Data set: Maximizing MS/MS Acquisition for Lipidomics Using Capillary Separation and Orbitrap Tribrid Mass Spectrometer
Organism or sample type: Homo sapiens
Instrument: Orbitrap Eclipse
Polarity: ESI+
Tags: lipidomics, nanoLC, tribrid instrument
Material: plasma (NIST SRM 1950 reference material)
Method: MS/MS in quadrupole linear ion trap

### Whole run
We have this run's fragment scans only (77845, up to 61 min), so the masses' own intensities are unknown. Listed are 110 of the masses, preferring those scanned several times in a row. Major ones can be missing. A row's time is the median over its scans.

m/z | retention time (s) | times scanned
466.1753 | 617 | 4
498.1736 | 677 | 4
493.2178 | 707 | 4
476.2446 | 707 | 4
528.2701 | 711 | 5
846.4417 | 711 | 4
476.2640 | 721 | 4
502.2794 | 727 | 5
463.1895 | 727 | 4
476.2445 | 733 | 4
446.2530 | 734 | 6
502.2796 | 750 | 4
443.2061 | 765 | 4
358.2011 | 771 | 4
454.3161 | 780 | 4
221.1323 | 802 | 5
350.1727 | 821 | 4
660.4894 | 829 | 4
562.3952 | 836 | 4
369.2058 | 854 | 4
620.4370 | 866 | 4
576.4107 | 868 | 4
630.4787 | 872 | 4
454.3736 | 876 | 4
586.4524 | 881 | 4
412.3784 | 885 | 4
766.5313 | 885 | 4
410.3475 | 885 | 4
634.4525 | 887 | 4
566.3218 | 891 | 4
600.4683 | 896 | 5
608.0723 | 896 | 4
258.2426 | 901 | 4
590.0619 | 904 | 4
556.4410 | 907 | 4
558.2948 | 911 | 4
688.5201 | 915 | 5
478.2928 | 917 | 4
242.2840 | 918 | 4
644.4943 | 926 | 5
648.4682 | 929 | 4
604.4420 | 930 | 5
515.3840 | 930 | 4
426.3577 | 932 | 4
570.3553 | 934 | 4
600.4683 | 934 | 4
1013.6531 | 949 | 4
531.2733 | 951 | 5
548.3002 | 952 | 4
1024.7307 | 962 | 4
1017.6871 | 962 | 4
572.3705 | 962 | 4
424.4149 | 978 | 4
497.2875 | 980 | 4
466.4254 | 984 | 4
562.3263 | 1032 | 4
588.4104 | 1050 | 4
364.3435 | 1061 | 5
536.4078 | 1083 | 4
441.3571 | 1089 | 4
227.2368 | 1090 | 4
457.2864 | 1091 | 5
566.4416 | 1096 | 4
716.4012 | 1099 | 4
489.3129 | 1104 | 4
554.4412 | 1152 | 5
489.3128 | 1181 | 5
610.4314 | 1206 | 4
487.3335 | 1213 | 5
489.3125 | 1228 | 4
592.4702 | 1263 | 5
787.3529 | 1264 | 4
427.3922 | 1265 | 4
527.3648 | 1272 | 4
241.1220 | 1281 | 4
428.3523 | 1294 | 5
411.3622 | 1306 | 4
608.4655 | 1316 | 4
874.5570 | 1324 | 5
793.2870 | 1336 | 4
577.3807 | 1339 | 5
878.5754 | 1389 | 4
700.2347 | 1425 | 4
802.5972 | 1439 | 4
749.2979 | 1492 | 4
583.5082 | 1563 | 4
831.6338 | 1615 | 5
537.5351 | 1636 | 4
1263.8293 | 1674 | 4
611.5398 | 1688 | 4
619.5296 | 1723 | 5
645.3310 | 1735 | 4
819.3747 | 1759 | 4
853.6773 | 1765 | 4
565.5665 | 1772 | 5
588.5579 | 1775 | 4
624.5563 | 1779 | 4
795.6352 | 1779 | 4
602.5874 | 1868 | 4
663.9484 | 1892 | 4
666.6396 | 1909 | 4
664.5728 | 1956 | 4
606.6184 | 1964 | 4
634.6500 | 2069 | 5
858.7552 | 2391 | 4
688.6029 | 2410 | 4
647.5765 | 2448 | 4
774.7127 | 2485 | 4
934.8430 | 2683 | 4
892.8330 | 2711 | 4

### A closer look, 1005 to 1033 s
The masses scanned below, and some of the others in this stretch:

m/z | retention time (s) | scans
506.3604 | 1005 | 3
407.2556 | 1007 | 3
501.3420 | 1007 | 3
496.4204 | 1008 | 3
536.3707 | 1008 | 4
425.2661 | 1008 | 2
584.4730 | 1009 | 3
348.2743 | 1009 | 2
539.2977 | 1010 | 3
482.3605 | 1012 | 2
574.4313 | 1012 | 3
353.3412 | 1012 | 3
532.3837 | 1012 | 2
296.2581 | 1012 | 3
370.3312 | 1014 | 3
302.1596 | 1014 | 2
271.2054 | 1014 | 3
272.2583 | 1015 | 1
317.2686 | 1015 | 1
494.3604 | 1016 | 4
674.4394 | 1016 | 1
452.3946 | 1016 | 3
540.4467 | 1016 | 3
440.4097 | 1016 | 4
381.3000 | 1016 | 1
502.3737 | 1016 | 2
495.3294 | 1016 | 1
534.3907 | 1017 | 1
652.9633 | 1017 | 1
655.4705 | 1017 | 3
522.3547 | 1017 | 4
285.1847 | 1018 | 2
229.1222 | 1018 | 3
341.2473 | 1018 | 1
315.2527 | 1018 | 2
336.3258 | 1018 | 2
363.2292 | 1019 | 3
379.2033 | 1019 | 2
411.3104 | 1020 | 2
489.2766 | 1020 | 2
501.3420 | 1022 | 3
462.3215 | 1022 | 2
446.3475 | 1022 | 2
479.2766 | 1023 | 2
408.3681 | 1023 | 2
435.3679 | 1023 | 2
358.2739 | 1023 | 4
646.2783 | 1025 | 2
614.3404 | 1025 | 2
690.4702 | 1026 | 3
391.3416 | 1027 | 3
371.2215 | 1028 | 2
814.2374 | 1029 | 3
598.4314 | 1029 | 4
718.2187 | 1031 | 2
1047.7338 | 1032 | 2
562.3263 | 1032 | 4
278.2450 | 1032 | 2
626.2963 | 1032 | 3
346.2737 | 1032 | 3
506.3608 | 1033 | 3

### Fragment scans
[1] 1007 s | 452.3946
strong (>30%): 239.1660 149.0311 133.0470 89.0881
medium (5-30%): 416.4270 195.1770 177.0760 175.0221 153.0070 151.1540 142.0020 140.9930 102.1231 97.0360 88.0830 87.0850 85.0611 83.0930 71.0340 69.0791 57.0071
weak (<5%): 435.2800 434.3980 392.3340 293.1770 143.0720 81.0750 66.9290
Ion formula C24H54NO6+; adduct and structure open. This scan alone may not settle the call.

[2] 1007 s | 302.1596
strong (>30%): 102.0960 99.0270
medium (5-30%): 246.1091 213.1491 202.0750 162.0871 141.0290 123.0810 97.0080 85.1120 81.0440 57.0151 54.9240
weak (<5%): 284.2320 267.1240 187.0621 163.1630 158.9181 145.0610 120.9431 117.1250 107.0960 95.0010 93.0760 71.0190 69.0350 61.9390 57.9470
Not annotated.

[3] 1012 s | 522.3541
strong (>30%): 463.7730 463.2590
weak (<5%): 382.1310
Best ion formula, uncertain: C26H53NO7P+. This scan alone may not settle the call. Some main peaks are unassigned, so the spectrum may be mixed.

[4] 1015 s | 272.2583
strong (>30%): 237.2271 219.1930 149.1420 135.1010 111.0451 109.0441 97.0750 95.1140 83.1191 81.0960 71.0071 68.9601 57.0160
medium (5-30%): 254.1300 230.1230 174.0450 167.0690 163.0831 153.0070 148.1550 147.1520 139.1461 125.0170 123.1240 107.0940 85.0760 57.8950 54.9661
Best ion formula, uncertain: C16H34NO2+. Some main peaks are unassigned, so the spectrum may be mixed.

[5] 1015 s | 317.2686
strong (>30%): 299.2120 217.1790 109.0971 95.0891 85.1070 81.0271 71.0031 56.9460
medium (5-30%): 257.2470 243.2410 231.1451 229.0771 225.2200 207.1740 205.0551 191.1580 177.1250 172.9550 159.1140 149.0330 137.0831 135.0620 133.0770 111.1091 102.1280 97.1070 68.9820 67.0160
Best ion formula, uncertain: C18H37O4+. Some main peaks are unassigned, so the spectrum may be mixed.

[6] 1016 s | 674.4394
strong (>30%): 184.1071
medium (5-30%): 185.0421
Best ion formula, uncertain: C35H65NO9P+. This scan alone may not settle the call. Some main peaks are unassigned, so the spectrum may be mixed.

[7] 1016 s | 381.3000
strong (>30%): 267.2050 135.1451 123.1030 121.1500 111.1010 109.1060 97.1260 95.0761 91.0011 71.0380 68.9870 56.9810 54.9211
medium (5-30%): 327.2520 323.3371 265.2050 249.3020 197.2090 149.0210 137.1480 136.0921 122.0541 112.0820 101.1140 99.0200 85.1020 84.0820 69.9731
Unassigned.

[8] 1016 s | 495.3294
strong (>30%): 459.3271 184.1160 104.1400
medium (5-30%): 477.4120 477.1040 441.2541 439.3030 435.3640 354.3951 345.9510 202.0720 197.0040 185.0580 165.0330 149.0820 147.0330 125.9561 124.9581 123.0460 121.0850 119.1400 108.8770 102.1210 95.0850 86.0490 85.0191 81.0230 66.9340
Not annotated.

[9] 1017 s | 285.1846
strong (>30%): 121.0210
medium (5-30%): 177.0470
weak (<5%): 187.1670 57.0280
Ion formula C19H25O2+; adduct and structure open. This scan alone may not settle the call. Some main peaks are unassigned, so the spectrum may be mixed.

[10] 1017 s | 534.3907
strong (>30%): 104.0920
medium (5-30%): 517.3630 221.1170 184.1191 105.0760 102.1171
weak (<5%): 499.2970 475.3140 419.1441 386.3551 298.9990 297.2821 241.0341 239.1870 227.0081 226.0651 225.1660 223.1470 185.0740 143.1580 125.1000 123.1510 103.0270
Ion formula C28H57NO6P+; adduct and structure open. This scan alone may not settle the call.

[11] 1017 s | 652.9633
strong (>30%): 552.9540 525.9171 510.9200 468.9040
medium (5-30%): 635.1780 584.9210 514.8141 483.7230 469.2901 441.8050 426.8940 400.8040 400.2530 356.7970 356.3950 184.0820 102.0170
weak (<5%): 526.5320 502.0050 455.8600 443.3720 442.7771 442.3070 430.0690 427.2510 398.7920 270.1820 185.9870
Reads as inorganic or metal-containing ion.

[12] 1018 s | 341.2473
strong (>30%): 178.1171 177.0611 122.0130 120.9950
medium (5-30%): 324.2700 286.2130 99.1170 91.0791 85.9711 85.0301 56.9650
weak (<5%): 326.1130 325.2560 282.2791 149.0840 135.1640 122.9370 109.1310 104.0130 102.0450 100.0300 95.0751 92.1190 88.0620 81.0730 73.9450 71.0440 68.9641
Ion formula C23H33O2+; adduct and structure open. This scan alone may not settle the call. Some main peaks are unassigned, so the spectrum may be mixed.

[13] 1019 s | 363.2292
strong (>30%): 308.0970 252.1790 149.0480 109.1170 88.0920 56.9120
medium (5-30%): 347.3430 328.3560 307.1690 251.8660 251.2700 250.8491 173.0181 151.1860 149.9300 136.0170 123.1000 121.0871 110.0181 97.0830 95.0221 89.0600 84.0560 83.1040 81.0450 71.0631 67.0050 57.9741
Best ion formula, uncertain: C23H32NaO2+. Another ion of the same compound would help confirm this. Some main peaks are unassigned, so the spectrum may be mixed.

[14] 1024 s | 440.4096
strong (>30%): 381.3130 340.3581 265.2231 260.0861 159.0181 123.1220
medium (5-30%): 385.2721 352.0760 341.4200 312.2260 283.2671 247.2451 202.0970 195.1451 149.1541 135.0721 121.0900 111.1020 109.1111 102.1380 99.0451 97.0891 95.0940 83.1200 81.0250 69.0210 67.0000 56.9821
Best ion formula, uncertain: C27H54NO3+. This scan alone may not settle the call. Some main peaks are unassigned, so the spectrum may be mixed.

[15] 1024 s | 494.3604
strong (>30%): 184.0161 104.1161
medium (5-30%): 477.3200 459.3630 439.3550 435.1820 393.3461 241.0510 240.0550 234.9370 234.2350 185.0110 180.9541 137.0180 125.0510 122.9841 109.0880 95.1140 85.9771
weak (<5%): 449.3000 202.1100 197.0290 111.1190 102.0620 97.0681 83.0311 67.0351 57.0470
Ion formula C25H53NO6P+; adduct and structure open. This scan alone may not settle the call. Some main peaks are unassigned, so the spectrum may be mixed.

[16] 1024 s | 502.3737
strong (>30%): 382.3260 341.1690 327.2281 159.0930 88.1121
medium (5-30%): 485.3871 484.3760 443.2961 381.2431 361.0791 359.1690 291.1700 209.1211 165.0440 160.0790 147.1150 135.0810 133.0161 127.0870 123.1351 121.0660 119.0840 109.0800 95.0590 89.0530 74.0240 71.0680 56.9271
Unknown.

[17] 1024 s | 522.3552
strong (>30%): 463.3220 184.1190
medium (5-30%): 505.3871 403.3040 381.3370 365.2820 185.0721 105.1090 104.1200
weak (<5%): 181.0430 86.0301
Best ion formula, uncertain: C26H53NO7P+.

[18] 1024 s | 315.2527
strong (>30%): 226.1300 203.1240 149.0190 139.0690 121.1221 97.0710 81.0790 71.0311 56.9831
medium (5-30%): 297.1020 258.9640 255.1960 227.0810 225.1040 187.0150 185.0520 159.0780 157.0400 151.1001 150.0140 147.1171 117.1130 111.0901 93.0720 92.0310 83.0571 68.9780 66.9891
Ion formula C18H35O4+; adduct and structure open. This scan alone may not settle the call. Some main peaks are unassigned, so the spectrum may be mixed.

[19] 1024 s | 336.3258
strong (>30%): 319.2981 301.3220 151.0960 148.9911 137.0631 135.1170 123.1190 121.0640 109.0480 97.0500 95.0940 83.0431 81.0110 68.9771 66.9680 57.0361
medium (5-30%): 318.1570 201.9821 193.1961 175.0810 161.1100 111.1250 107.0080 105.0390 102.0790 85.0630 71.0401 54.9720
Mass differences fit NH3 to 319.2981.

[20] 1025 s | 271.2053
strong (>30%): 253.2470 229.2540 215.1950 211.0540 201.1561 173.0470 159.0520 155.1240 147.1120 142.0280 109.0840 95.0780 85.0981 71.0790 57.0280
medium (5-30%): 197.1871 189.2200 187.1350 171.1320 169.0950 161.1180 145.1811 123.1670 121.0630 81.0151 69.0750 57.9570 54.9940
No confident match or formula.

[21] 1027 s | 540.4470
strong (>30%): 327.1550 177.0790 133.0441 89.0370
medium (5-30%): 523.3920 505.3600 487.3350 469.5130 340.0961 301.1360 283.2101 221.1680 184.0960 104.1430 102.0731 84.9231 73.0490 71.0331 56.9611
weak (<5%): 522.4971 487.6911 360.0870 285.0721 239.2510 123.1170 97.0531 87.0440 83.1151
Ion formula C28H62NO8+; adduct and structure open. This scan alone may not settle the call. Some main peaks are unassigned, so the spectrum may be mixed.

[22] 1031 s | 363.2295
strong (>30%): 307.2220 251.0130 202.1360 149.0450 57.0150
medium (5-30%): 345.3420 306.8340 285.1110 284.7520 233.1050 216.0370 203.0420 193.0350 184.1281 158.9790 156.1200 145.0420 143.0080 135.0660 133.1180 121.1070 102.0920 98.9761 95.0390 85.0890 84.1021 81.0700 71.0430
Unknown.

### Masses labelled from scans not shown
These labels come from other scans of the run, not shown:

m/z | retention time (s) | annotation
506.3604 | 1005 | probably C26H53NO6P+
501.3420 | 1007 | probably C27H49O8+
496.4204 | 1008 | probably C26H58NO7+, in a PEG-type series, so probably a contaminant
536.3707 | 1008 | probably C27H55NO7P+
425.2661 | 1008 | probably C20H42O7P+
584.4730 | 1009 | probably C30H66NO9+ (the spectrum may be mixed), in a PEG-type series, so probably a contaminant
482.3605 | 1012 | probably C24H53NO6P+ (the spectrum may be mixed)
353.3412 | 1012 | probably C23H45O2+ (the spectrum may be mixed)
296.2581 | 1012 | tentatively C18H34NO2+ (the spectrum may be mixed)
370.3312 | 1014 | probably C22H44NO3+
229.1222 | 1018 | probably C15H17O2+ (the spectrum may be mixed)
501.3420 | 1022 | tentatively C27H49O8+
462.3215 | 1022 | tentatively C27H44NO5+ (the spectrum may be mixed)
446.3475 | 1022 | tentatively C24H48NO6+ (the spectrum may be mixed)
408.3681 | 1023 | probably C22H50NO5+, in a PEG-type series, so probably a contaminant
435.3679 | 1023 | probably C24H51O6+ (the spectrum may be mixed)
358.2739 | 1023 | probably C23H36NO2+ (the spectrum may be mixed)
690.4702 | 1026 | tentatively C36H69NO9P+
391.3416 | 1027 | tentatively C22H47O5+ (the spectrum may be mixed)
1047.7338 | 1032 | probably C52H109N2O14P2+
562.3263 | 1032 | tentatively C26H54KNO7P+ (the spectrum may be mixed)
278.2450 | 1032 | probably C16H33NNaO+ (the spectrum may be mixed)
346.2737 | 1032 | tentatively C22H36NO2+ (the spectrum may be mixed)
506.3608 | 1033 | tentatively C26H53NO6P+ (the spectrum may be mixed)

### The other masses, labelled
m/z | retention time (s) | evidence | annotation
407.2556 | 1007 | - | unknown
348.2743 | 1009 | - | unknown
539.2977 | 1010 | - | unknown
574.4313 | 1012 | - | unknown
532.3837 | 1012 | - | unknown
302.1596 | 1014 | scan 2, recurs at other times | unknown (perhaps background, or a peak's tail)
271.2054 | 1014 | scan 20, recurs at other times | unknown (perhaps background, or a peak's tail)
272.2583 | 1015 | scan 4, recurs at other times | tentatively C16H34NO2+ (the spectrum may be mixed) (perhaps background, or a peak's tail)
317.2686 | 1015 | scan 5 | tentatively C18H37O4+ (the spectrum may be mixed)
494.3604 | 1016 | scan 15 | probably C25H53NO6P+ (the spectrum may be mixed)
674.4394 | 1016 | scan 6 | tentatively C35H65NO9P+ (the spectrum may be mixed)
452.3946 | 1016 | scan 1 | probably C24H54NO6+, in a PEG-type series, so probably a contaminant
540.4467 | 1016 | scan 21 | probably C28H62NO8+ (the spectrum may be mixed), in a PEG-type series, so probably a contaminant
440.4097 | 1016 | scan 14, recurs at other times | tentatively C27H54NO3+ (the spectrum may be mixed) (perhaps background, or a peak's tail)
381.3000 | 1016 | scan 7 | unknown
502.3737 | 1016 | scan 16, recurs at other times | unknown (perhaps background, or a peak's tail)
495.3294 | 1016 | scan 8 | unknown
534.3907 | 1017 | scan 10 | probably C28H57NO6P+
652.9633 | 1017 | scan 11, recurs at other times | probably an inorganic or metal-containing ion (perhaps background, or a peak's tail)
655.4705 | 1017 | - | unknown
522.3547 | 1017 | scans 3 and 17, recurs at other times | tentatively C26H53NO7P+ (the spectrum may be mixed) (perhaps background, or a peak's tail)
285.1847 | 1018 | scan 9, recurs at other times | probably C19H25O2+ (the spectrum may be mixed) (perhaps background, or a peak's tail)
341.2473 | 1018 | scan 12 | probably C23H33O2+ (the spectrum may be mixed)
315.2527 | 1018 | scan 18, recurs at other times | probably C18H35O4+ (the spectrum may be mixed) (perhaps background, or a peak's tail)
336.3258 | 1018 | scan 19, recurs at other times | unknown (perhaps background, or a peak's tail)
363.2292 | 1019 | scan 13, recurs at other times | tentatively C23H32NaO2+ (the spectrum may be mixed) (perhaps background, or a peak's tail)
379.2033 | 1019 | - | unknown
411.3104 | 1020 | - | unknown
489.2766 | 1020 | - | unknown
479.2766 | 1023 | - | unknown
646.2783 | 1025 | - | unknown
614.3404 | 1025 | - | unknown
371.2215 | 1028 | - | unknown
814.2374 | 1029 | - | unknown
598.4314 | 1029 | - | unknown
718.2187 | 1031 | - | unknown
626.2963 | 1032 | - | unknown